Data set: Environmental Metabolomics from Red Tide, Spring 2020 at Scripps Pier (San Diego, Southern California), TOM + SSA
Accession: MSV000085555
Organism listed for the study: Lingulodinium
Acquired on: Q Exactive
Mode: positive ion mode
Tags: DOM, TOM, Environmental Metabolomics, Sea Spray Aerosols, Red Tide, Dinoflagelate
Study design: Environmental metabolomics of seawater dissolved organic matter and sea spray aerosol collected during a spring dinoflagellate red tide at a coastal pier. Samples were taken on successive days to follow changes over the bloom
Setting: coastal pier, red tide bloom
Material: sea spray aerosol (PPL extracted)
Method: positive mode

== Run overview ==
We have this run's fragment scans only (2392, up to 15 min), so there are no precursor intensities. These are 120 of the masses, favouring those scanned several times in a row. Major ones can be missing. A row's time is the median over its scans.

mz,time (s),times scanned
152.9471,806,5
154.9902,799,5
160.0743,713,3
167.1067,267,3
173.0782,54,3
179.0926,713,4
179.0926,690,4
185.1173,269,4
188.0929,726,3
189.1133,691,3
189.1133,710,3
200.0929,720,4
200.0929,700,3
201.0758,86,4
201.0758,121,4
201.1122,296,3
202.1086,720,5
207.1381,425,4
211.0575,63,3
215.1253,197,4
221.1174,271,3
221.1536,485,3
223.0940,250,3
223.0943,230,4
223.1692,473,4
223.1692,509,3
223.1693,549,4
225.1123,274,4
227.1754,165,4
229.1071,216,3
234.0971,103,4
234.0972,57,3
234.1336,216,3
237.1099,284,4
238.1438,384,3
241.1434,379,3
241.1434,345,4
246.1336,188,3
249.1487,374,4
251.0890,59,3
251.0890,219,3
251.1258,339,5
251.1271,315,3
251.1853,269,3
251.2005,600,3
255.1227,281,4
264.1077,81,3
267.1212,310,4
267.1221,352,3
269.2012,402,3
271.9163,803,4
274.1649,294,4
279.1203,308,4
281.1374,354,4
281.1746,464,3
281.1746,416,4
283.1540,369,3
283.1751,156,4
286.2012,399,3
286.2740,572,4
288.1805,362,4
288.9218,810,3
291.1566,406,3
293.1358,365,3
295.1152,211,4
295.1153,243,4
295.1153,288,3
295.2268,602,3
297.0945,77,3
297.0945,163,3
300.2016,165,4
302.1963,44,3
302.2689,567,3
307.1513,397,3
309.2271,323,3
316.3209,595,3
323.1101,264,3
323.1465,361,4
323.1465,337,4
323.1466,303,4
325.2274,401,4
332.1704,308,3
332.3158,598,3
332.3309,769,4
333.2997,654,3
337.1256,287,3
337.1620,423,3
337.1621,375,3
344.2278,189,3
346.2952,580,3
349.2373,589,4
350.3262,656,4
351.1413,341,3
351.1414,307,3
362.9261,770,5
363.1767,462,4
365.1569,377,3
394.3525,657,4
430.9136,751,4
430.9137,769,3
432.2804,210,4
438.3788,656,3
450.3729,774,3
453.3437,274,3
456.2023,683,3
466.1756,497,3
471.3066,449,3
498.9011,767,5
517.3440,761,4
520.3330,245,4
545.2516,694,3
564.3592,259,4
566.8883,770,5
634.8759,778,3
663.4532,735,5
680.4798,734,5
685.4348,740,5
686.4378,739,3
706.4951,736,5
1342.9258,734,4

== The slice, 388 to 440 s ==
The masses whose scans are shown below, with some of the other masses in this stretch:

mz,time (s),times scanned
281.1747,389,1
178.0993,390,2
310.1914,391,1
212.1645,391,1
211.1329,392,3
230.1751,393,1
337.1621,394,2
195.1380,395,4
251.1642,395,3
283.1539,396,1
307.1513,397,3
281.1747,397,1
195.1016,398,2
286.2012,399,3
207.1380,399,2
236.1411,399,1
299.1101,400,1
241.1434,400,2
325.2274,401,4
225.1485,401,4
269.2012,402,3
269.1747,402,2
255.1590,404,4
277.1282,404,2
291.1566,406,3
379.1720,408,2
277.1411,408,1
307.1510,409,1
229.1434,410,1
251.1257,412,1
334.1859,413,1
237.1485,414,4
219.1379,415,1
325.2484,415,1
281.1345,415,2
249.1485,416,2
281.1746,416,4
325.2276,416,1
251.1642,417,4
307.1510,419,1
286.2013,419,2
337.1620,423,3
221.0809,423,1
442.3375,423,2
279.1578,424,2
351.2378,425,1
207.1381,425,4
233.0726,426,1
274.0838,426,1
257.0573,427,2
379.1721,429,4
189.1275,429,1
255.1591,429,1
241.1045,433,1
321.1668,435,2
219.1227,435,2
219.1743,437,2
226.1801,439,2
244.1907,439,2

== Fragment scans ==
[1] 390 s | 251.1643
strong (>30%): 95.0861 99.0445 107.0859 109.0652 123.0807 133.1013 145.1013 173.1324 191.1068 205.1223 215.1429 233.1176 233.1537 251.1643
Ion C15H23O3+, likely [M+H]+ of C15H22O3; structure open.
Assigned peaks:
- 251.1643 precursor
- 233.1537 C15H21O2+
- 215.1429 C15H19O+
- 205.1223 C13H17O2+
- 191.1068 C12H15O2+
- 173.1324 C13H17+
- 145.1013 C11H13+
- 133.1013 C10H13+
- 109.0652 C7H9O+
- 107.0859 C8H11+
- 99.0445 C5H7O2+
- 95.0861 C7H11+

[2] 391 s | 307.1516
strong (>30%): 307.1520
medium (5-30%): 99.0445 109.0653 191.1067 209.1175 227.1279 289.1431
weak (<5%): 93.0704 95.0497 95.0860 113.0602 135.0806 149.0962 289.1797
Ion C15H24NaO5+, likely [M+Na]+ of C15H24O5; structure open.
Assigned peaks:
- 307.1520 precursor
- 289.1431 C15H22NaO4+
- 227.1279 C12H19O4+
- 209.1175 C12H17O3+
- 191.1067 C12H15O2+
- 149.0962 C10H13O+
- 113.0602 C6H9O2+
- 109.0653 C7H9O+
- 99.0445 C5H7O2+
- 95.0860 C7H11+
- 95.0497 C6H7O+
- 93.0704 C7H9+

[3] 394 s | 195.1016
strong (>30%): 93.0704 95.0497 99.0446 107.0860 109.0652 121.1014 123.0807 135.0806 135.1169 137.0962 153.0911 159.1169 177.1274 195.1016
Ion formula C11H15O3+; adduct and structure open.
Assigned peaks:
- 195.1016 precursor
- 153.0911 C9H13O2+
- 137.0962 C9H13O+
- 109.0652 C7H9O+
- 107.0860 C8H11+
- 99.0446 C5H7O2+
- 95.0497 C6H7O+
- 93.0704 C7H9+

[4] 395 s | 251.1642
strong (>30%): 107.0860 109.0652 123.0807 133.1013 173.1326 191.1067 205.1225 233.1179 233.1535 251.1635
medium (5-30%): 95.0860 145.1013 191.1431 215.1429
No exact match. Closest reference: artemisinin, CC1CCC2C(C)C(=O)OC3OC4(C)CCC1C32OO4 ([M+H-H2O]+ 265.1434), shifted by -13.9793 (+H2 -O). 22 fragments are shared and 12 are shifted. Ion formula C15H23O3+. Treat the relationship as a lead only.
Assigned peaks:
- 251.1635 precursor
- 233.1535 C15H21O2+
- 215.1429 C15H19O+
- 205.1225 C13H17O2+
- 191.1431 C13H19O+
- 191.1067 C12H15O2+
- 173.1326 C13H17+
- 145.1013 C11H13+
- 133.1013 C10H13+
- 109.0652 C7H9O+
- 107.0860 C8H11+
- 95.0860 C7H11+

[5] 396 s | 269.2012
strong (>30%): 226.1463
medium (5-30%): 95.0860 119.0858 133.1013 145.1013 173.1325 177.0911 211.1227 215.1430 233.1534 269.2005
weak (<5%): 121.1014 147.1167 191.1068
Low-mass fragments fit 173.1325 C13H17+, 145.1013 C11H13+, 133.1013 C10H13+, 119.0858 C9H11+, 95.0860 C7H11+. No formula scored well. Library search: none.

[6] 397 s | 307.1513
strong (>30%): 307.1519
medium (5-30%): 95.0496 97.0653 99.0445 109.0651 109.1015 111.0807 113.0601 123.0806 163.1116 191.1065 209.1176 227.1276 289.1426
Ion C15H24NaO5+, likely [M+Na]+ of C15H24O5; structure open.
Assigned peaks:
- 307.1519 precursor
- 289.1426 C15H22NaO4+
- 227.1276 C12H19O4+
- 209.1176 C12H17O3+
- 191.1065 C12H15O2+
- 163.1116 C11H15O+
- 113.0601 C6H9O2+
- 111.0807 C7H11O+
- 109.1015 C8H13+
- 109.0651 C7H9O+
- 99.0445 C5H7O2+
- 97.0653 C6H9O+
- 95.0496 C6H7O+

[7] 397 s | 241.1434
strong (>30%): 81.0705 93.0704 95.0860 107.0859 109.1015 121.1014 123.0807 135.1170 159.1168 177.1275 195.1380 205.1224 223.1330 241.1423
Ion formula C13H21O4+; adduct and structure open.
Assigned peaks:
- 241.1423 precursor
- 223.1330 C13H19O3+
- 205.1224 C13H17O2+
- 195.1380 C12H19O2+
- 177.1275 C12H17O+
- 159.1168 C12H15+
- 135.1170 C10H15+
- 109.1015 C8H13+
- 107.0859 C8H11+
- 95.0860 C7H11+
- 93.0704 C7H9+
- 81.0705 C6H9+

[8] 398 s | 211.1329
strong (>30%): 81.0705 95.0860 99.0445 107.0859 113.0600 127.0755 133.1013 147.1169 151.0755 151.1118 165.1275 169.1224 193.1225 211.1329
Ion formula C12H19O3+; adduct and structure open.
Assigned peaks:
- 211.1329 precursor
- 193.1225 C12H17O2+
- 169.1224 C10H17O2+
- 165.1275 C11H17O+
- 151.1118 C10H15O+
- 151.0755 C9H11O2+
- 147.1169 C11H15+
- 133.1013 C10H13+
- 127.0755 C7H11O2+
- 113.0600 C6H9O2+
- 107.0859 C8H11+
- 99.0445 C5H7O2+
- 95.0860 C7H11+
- 81.0705 C6H9+

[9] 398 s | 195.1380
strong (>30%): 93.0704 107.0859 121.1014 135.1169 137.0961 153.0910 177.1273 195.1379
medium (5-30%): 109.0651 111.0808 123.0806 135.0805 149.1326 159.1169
Ion formula C12H19O2+; adduct and structure open.
Assigned peaks:
- 195.1379 precursor
- 177.1273 C12H17O+
- 159.1169 C12H15+
- 153.0910 C9H13O2+
- 149.1326 C11H17+
- 137.0961 C9H13O+
- 135.1169 C10H15+
- 111.0808 C7H11O+
- 109.0651 C7H9O+
- 107.0859 C8H11+
- 93.0704 C7H9+

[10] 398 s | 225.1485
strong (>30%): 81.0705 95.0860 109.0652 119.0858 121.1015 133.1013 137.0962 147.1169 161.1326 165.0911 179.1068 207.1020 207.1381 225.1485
Ion C13H21O3+, likely [M+H]+ of C13H20O3; structure open.
Assigned peaks:
- 225.1485 precursor
- 207.1381 C13H19O2+
- 179.1068 C11H15O2+
- 165.0911 C10H13O2+
- 161.1326 C12H17+
- 147.1169 C11H15+
- 137.0962 C9H13O+
- 133.1013 C10H13+
- 119.0858 C9H11+
- 109.0652 C7H9O+
- 95.0860 C7H11+
- 81.0705 C6H9+

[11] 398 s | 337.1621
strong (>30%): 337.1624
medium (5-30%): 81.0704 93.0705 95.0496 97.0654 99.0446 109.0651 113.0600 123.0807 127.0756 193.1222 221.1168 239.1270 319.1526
Ion formula probably C16H26NaO6+.
Assigned peaks:
- 337.1624 precursor
- 319.1526 C16H24NaO5+
- 239.1270 C11H20NaO4+
- 193.1222 C12H17O2+
- 127.0756 C7H11O2+
- 113.0600 C6H9O2+
- 109.0651 C7H9O+
- 99.0446 C5H7O2+
- 97.0654 C6H9O+
- 95.0496 C6H7O+
- 93.0705 C7H9+
- 81.0704 C6H9+

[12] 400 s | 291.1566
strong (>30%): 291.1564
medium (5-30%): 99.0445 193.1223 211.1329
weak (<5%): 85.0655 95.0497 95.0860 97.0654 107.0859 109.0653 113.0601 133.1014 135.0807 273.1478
Ion C15H24NaO4+, likely [M+Na]+ of C15H24O4; structure open.
Assigned peaks:
- 291.1564 precursor
- 273.1478 C15H22NaO3+
- 211.1329 C12H19O3+
- 193.1223 C12H17O2+
- 133.1014 C10H13+
- 113.0601 C6H9O2+
- 109.0653 C7H9O+
- 107.0859 C8H11+
- 99.0445 C5H7O2+
- 97.0654 C6H9O+
- 95.0860 C7H11+
- 95.0497 C6H7O+
- 85.0655 C5H9O+

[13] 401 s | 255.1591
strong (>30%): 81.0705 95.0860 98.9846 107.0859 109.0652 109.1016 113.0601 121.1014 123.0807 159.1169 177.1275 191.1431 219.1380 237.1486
Ion C14H23O4+, likely [M+H]+ of C14H22O4; structure open.
Assigned peaks:
- 237.1486 C14H21O3+
- 219.1380 C14H19O2+
- 191.1431 C13H19O+
- 177.1275 C12H17O+
- 159.1169 C12H15+
- 113.0601 C6H9O2+
- 109.1016 C8H13+
- 109.0652 C7H9O+
- 107.0859 C8H11+
- 95.0860 C7H11+
- 81.0705 C6H9+

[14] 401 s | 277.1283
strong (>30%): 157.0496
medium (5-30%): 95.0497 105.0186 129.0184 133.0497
[M+H]+, C12H20O7, CCOC(=O)CC(O)(CC(=O)OCC)C(=O)OCC, Triethyl citrate [level 2].
Assigned peaks:
- 157.0496 C7H9O4+
- 133.0497 C5H9O4+
- 129.0184 C5H5O4+
- 105.0186 C3H5O4+

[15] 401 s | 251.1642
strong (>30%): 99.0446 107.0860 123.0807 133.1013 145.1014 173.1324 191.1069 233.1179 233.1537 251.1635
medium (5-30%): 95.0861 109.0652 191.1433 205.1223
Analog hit: artemisinin | CC1CCC2C(C)C(=O)OC3OC4(C)CCC1C32OO4 | [M+H-H2O]+ | delta -13.9793 | +H2 -O. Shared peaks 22, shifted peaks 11. That gives C15H23O3+. The link is tentative.
Assigned peaks:
- 251.1635 precursor
- 233.1537 C15H21O2+
- 205.1223 C13H17O2+
- 191.1433 C13H19O+
- 191.1069 C12H15O2+
- 173.1324 C13H17+
- 145.1014 C11H13+
- 133.1013 C10H13+
- 109.0652 C7H9O+
- 107.0860 C8H11+
- 95.0861 C7H11+

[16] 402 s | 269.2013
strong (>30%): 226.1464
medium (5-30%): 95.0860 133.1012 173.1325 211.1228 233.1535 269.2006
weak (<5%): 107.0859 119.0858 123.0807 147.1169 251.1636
Candidate ion formulas, none certain: C18H25N2+ 0.68. The first would be C18H24N2 as [M+H]+. Assuming C18H25N2+: fragment formulas: 211.1228 C14H15N2+, 173.1325 C13H17+, 147.1169 C11H15+, 133.1012 C10H13+, 119.0858 C9H11+, 107.0859 C8H11+, 95.0860 C7H11+. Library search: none.

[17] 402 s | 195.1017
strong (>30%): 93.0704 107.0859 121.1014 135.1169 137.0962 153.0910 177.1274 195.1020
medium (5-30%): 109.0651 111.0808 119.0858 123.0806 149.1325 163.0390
Ion formula C11H15O3+; adduct and structure open.
Assigned peaks:
- 195.1020 precursor
- 153.0910 C9H13O2+
- 137.0962 C9H13O+
- 119.0858 C9H11+
- 111.0808 C7H11O+
- 109.0651 C7H9O+
- 107.0859 C8H11+
- 93.0704 C7H9+

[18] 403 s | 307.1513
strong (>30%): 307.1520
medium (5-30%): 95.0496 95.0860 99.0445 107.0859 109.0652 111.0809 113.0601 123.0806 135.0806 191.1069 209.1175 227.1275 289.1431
Ion C15H24NaO5+, likely [M+Na]+ of C15H24O5; structure open.
Assigned peaks:
- 307.1520 precursor
- 289.1431 C15H22NaO4+
- 209.1175 C12H17O3+
- 191.1069 C12H15O2+
- 113.0601 C6H9O2+
- 111.0809 C7H11O+
- 109.0652 C7H9O+
- 107.0859 C8H11+
- 99.0445 C5H7O2+
- 95.0860 C7H11+
- 95.0496 C6H7O+

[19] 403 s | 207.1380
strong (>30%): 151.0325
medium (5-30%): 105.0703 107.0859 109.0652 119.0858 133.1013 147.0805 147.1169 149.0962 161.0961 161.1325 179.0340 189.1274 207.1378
Ion formula C13H19O2+; adduct and structure open. Some main peaks are unassigned, so the spectrum may be mixed.

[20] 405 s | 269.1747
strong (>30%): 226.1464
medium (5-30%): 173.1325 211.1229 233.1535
Ion C15H25O4+, likely [M+H]+ of C15H24O4; structure open. Some main peaks are unassigned, so the spectrum may be mixed.

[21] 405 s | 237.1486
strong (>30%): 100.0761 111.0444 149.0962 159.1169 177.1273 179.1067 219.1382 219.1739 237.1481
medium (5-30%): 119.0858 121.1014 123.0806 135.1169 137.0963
Ion C14H21O3+, likely [M+H]+ of C14H20O3; structure open.
Assigned peaks:
- 237.1481 precursor
- 219.1382 C14H19O2+
- 179.1067 C11H15O2+
- 177.1273 C12H17O+
- 159.1169 C12H15+
- 149.0962 C10H13O+
- 137.0963 C9H13O+
- 135.1169 C10H15+
- 119.0858 C9H11+
- 111.0444 C6H7O2+
Chance of each structure for C14H20O3 [M+H]+:
- CC(=O)C=C(C)C12OOC(C=C1C)CC2(C)C: 0.10
- something else: 0.90

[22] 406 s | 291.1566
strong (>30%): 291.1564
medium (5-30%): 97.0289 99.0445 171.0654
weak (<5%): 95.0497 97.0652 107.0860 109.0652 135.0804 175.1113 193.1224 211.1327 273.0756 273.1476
Ion C15H24NaO4+, likely [M+Na]+ of C15H24O4; structure open.
Assigned peaks:
- 291.1564 precursor
- 273.1476 C15H22NaO3+
- 211.1327 C12H19O3+
- 193.1224 C12H17O2+
- 171.0654 C8H11O4+
- 109.0652 C7H9O+
- 107.0860 C8H11+
- 99.0445 C5H7O2+
- 97.0652 C6H9O+
- 97.0289 C5H5O2+
- 95.0497 C6H7O+

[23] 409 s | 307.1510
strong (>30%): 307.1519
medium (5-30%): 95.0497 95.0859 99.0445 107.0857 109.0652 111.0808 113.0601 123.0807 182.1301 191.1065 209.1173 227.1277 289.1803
Ion C15H24NaO5+, likely [M+Na]+ of C15H24O5; structure open.
Assigned peaks:
- 307.1519 precursor
- 227.1277 C12H19O4+
- 209.1173 C12H17O3+
- 191.1065 C12H15O2+
- 113.0601 C6H9O2+
- 111.0808 C7H11O+
- 109.0652 C7H9O+
- 107.0857 C8H11+
- 99.0445 C5H7O2+
- 95.0859 C7H11+
- 95.0497 C6H7O+

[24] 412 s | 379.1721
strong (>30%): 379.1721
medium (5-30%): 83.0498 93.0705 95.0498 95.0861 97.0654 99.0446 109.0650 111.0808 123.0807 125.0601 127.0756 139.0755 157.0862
Low-mass fragments fit 157.0862 C8H13O3+, 127.0756 C7H11O2+, 125.0601 C7H9O2+, 111.0808 C7H11O+, 109.0650 C7H9O+, 99.0446 C5H7O2+, 97.0654 C6H9O+, 95.0861 C7H11+, 95.0498 C6H7O+, 93.0705 C7H9+, 83.0498 C5H7O+. Candidate ion formulas, none certain: C18H28NaO7+ 0.44; C15H27N2O9+ 0.12. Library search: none.

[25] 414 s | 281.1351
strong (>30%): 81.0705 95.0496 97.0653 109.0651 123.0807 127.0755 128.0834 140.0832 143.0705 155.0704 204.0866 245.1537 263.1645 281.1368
Ion formula probably C13H22NaO5+. Another ion of the same compound would help confirm this.
Assigned peaks:
- 281.1368 precursor
- 155.0704 C8H11O3+
- 143.0705 C7H11O3+
- 127.0755 C7H11O2+
- 109.0651 C7H9O+
- 97.0653 C6H9O+
- 95.0496 C6H7O+
- 81.0705 C6H9+

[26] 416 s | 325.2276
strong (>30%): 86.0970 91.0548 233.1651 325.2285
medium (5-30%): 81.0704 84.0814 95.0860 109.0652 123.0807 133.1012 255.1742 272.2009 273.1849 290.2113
Likely Denatonium, CC[N+](CC)(CC(=O)Nc1c(C)cccc1C)Cc1ccccc1 (C21H29N2O, [M]+).
Assigned peaks:
- 325.2285 precursor
- 272.2009 C18H26NO+
- 233.1651 C14H21N2O+
- 133.1012 C10H13+
- 109.0652 C7H9O+
- 95.0860 C7H11+
- 91.0548 C7H7+ benzyl/tropylium
- 86.0970 C5H12N+
- 84.0814 C5H10N+
- 81.0704 C6H9+
Chance of each structure for C21H29N2O [M]+:
- Denatonium, CC[N+](CC)(CC(=O)Nc1c(C)cccc1C)Cc1ccccc1: 0.81
- something else: 0.19

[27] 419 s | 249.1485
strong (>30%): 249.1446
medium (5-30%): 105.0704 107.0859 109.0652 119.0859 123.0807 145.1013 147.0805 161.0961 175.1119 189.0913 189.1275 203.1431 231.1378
Mass differences fit H2O to 231.1378, CH2O2 to 203.1431, C2H4O2 to 189.1275. Candidate ion formulas, none certain: C15H21O3+ 0.96. Assuming C15H21O3+: fragments: 231.1378 C15H19O2+, 203.1431 C14H19O+, 189.1275 C13H17O+, 189.0913 C12H13O2+, 175.1119 C12H15O+, 161.0961 C11H13O+, 147.0805 C10H11O+, 145.1013 C11H13+, 119.0859 C9H11+, 109.0652 C7H9O+, 107.0859 C8H11+, 105.0704 C8H9+. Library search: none. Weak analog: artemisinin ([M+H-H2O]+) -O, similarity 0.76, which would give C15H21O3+.

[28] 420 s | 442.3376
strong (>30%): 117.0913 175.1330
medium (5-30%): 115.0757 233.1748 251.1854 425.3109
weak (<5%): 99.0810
Likely PPG (7), CC(O)COC(C)COC(C)COC(C)COC(C)COC(C)COC(C)CO (C21H44O8, [M+NH4]+). Class: Organooxygen compounds.
Assigned peaks:
- 425.3109 C21H45O8+
- 251.1854 C12H27O5+
- 233.1748 C12H25O4+
- 175.1330 C9H19O3+
- 117.0913 C6H13O2+
- 115.0757 C6H11O2+
- 99.0810 C6H11O+
Chance of each structure for C21H44O8 [M+NH4]+:
- PPG (7), CC(O)COC(C)COC(C)COC(C)COC(C)COC(C)COC(C)CO: 0.76
- CC(O)COCC(C)OCC(C)OCC(C)OCC(C)OCC(C)OCC(C)O: 0.04
- something else: 0.20

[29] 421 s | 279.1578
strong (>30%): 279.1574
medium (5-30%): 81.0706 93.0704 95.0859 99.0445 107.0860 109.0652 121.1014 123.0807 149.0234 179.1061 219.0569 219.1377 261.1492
Mass differences fit H2O to 261.1492, C2H4O2 to 219.1377. Low-mass fragments fit 109.0652 C7H9O+, 107.0860 C8H11+, 99.0445 C5H7O2+, 95.0859 C7H11+, 93.0704 C7H9+, 81.0706 C6H9+. No formula scored well. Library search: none.

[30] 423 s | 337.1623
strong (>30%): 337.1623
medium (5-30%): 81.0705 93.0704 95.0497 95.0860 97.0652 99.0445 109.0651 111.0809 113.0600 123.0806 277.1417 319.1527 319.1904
Ion formula probably C16H26NaO6+. A better scan would help confirm this.
Assigned peaks:
- 337.1623 precursor
- 319.1527 C16H24NaO5+
- 277.1417 C14H22NaO4+
- 113.0600 C6H9O2+
- 111.0809 C7H11O+
- 109.0651 C7H9O+
- 99.0445 C5H7O2+
- 97.0652 C6H9O+
- 95.0860 C7H11+
- 95.0497 C6H7O+
- 93.0704 C7H9+
- 81.0705 C6H9+

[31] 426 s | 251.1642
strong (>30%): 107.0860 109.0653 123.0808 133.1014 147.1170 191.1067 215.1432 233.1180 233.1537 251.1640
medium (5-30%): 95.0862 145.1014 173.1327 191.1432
Ion C15H23O3+, likely [M+H]+ of C15H22O3; structure open.
Assigned peaks:
- 251.1640 precursor
- 233.1537 C15H21O2+
- 215.1432 C15H19O+
- 191.1432 C13H19O+
- 191.1067 C12H15O2+
- 173.1327 C13H17+
- 147.1170 C11H15+
- 145.1014 C11H13+
- 133.1014 C10H13+
- 109.0653 C7H9O+
- 107.0860 C8H11+
- 95.0862 C7H11+

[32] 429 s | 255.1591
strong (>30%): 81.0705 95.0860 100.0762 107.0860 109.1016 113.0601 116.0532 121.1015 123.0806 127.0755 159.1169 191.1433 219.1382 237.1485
Ion formula C14H23O4+; adduct and structure open.
Assigned peaks:
- 237.1485 C14H21O3+
- 219.1382 C14H19O2+
- 191.1433 C13H19O+
- 159.1169 C12H15+
- 127.0755 C7H11O2+
- 113.0601 C6H9O2+
- 109.1016 C8H13+
- 107.0860 C8H11+
- 95.0860 C7H11+
- 81.0705 C6H9+

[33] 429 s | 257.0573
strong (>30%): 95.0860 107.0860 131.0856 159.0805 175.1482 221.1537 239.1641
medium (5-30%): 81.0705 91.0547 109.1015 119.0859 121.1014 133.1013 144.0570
Mass differences fit H3PO4 to 159.0805. Low-mass fragments fit 133.1013 C10H13+, 131.0856 C10H11+, 119.0859 C9H11+, 109.1015 C8H13+, 107.0860 C8H11+, 95.0860 C7H11+, 91.0547 C7H7+, 81.0705 C6H9+. No formula scored well. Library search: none.

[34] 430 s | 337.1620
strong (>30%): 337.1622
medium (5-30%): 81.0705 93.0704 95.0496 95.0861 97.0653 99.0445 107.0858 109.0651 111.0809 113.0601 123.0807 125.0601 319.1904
Ion formula probably C16H26NaO6+. Another ion of the same compound would help confirm this.
Assigned peaks:
- 337.1622 precursor
- 125.0601 C7H9O2+
- 113.0601 C6H9O2+
- 111.0809 C7H11O+
- 109.0651 C7H9O+
- 107.0858 C8H11+
- 99.0445 C5H7O2+
- 97.0653 C6H9O+
- 95.0861 C7H11+
- 95.0496 C6H7O+
- 93.0704 C7H9+
- 81.0705 C6H9+

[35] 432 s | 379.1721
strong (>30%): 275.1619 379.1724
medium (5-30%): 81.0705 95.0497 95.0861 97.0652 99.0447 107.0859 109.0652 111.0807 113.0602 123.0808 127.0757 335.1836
Ion formula probably C18H28NaO7+. Another ion of the same compound would help confirm this.
Assigned peaks:
- 379.1724 precursor
- 335.1836 C17H28NaO5+
- 275.1619 C15H24NaO3+
- 127.0757 C7H11O2+
- 113.0602 C6H9O2+
- 111.0807 C7H11O+
- 109.0652 C7H9O+
- 107.0859 C8H11+
- 99.0447 C5H7O2+
- 97.0652 C6H9O+
- 95.0861 C7H11+
- 95.0497 C6H7O+
- 81.0705 C6H9+

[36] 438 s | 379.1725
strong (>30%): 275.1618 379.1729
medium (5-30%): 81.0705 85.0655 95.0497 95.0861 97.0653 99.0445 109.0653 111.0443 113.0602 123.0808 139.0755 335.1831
Ion formula probably C18H28NaO7+. Another ion of the same compound would help confirm this.
Assigned peaks:
- 379.1729 precursor
- 335.1831 C17H28NaO5+
- 275.1618 C15H24NaO3+
- 139.0755 C8H11O2+
- 113.0602 C6H9O2+
- 111.0443 C6H7O2+
- 109.0653 C7H9O+
- 99.0445 C5H7O2+
- 97.0653 C6H9O+
- 95.0861 C7H11+
- 95.0497 C6H7O+
- 85.0655 C5H9O+
- 81.0705 C6H9+

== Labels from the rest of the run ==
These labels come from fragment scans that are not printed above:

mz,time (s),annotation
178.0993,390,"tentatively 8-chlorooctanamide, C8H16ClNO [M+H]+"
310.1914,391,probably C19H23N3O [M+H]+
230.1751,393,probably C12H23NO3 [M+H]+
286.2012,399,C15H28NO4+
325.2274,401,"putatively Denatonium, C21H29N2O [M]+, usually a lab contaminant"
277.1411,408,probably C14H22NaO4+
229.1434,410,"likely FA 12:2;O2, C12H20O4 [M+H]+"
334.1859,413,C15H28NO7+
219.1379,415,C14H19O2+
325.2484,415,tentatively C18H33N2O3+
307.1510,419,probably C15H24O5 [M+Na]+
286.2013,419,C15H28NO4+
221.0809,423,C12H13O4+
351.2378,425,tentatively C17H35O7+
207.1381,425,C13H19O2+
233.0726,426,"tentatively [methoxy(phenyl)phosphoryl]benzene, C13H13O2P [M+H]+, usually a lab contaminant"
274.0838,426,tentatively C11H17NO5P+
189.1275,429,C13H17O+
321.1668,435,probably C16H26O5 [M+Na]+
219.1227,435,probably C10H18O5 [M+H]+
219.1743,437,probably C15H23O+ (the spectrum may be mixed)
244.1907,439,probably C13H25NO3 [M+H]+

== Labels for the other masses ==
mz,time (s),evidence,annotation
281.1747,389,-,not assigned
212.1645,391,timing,probably [M+H-H2O]+ of the molecule that gives 230.1751 (C12H23NO3)
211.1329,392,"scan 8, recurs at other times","C12H19O3+ (perhaps background, or a peak's tail)"
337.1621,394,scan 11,tentatively C16H26NaO6+
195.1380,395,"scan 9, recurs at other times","C12H19O2+ (perhaps background, or a peak's tail)"
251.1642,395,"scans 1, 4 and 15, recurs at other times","probably C15H22O3 [M+H]+ (perhaps background, or a peak's tail)"
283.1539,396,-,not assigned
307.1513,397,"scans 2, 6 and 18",probably C15H24O5 [M+Na]+
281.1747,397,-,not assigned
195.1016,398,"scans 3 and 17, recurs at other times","C11H15O3+ (perhaps background, or a peak's tail)"
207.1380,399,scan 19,probably C13H19O2+ (the spectrum may be mixed)
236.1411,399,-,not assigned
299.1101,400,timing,"probably [M+Na]+ of the molecule that gives 277.1282 (putatively Triethyl citrate), usually a lab contaminant"
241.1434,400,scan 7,C13H21O4+
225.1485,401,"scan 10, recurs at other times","probably C13H20O3 [M+H]+ (perhaps background, or a peak's tail)"
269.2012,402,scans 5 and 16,not assigned
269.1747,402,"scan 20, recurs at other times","probably C15H24O4 [M+H]+ (the spectrum may be mixed) (perhaps background, or a peak's tail)"
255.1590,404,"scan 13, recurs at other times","probably C14H22O4 [M+H]+ (perhaps background, or a peak's tail)"
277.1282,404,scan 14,"putatively Triethyl citrate, C12H20O7 [M+H]+, usually a lab contaminant"
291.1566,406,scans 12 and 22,probably C15H24O4 [M+Na]+
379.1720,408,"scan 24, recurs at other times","not assigned (perhaps background, or a peak's tail)"
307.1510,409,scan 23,probably C15H24O5 [M+Na]+
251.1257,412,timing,probably [M+Na]+ of the molecule that gives 229.1434 (likely FA 12:2;O2)
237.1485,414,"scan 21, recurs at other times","probably C14H20O3 [M+H]+ (perhaps background, or a peak's tail)"
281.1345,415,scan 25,tentatively C13H22NaO5+
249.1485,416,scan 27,not assigned
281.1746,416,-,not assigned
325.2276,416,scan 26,"likely Denatonium, C21H29N2O [M]+, usually a lab contaminant"
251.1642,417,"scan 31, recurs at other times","probably C15H22O3 [M+H]+ (perhaps background, or a peak's tail)"
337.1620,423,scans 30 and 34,tentatively C16H26NaO6+
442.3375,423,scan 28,"likely PPG (7), C21H44O8 [M+NH4]+, usually a lab contaminant"
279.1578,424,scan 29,not assigned
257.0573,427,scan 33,not assigned
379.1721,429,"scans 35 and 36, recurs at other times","tentatively C18H28NaO7+ (perhaps background, or a peak's tail)"
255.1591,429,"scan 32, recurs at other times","C14H23O4+ (perhaps background, or a peak's tail)"
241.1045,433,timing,probably [M+Na]+ of the molecule that gives 219.1227 (C10H18O5)
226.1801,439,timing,probably [M+H-H2O]+ of the molecule that gives 244.1907 (C13H25NO3)

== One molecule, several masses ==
- At 393 s, 2 masses probably come from one molecule, C12H23NO3: 230.1751 [M+H]+ and 212.1645 [M+H-H2O]+.
- At 404 s, 2 masses probably come from one molecule, putatively Triethyl citrate (C12H20O7), usually a lab contaminant: 277.1282 [M+H]+ and 299.1101 [M+Na]+.
- At 410 s, 2 masses probably come from one molecule, likely FA 12:2;O2 (C12H20O4): 229.1434 [M+H]+ and 251.1257 [M+Na]+.
- At 435 s, 2 masses probably come from one molecule, C10H18O5: 219.1227 [M+H]+ and 241.1045 [M+Na]+.
- At 439 s, 2 masses probably come from one molecule, C13H25NO3: 244.1907 [M+H]+ and 226.1801 [M+H-H2O]+.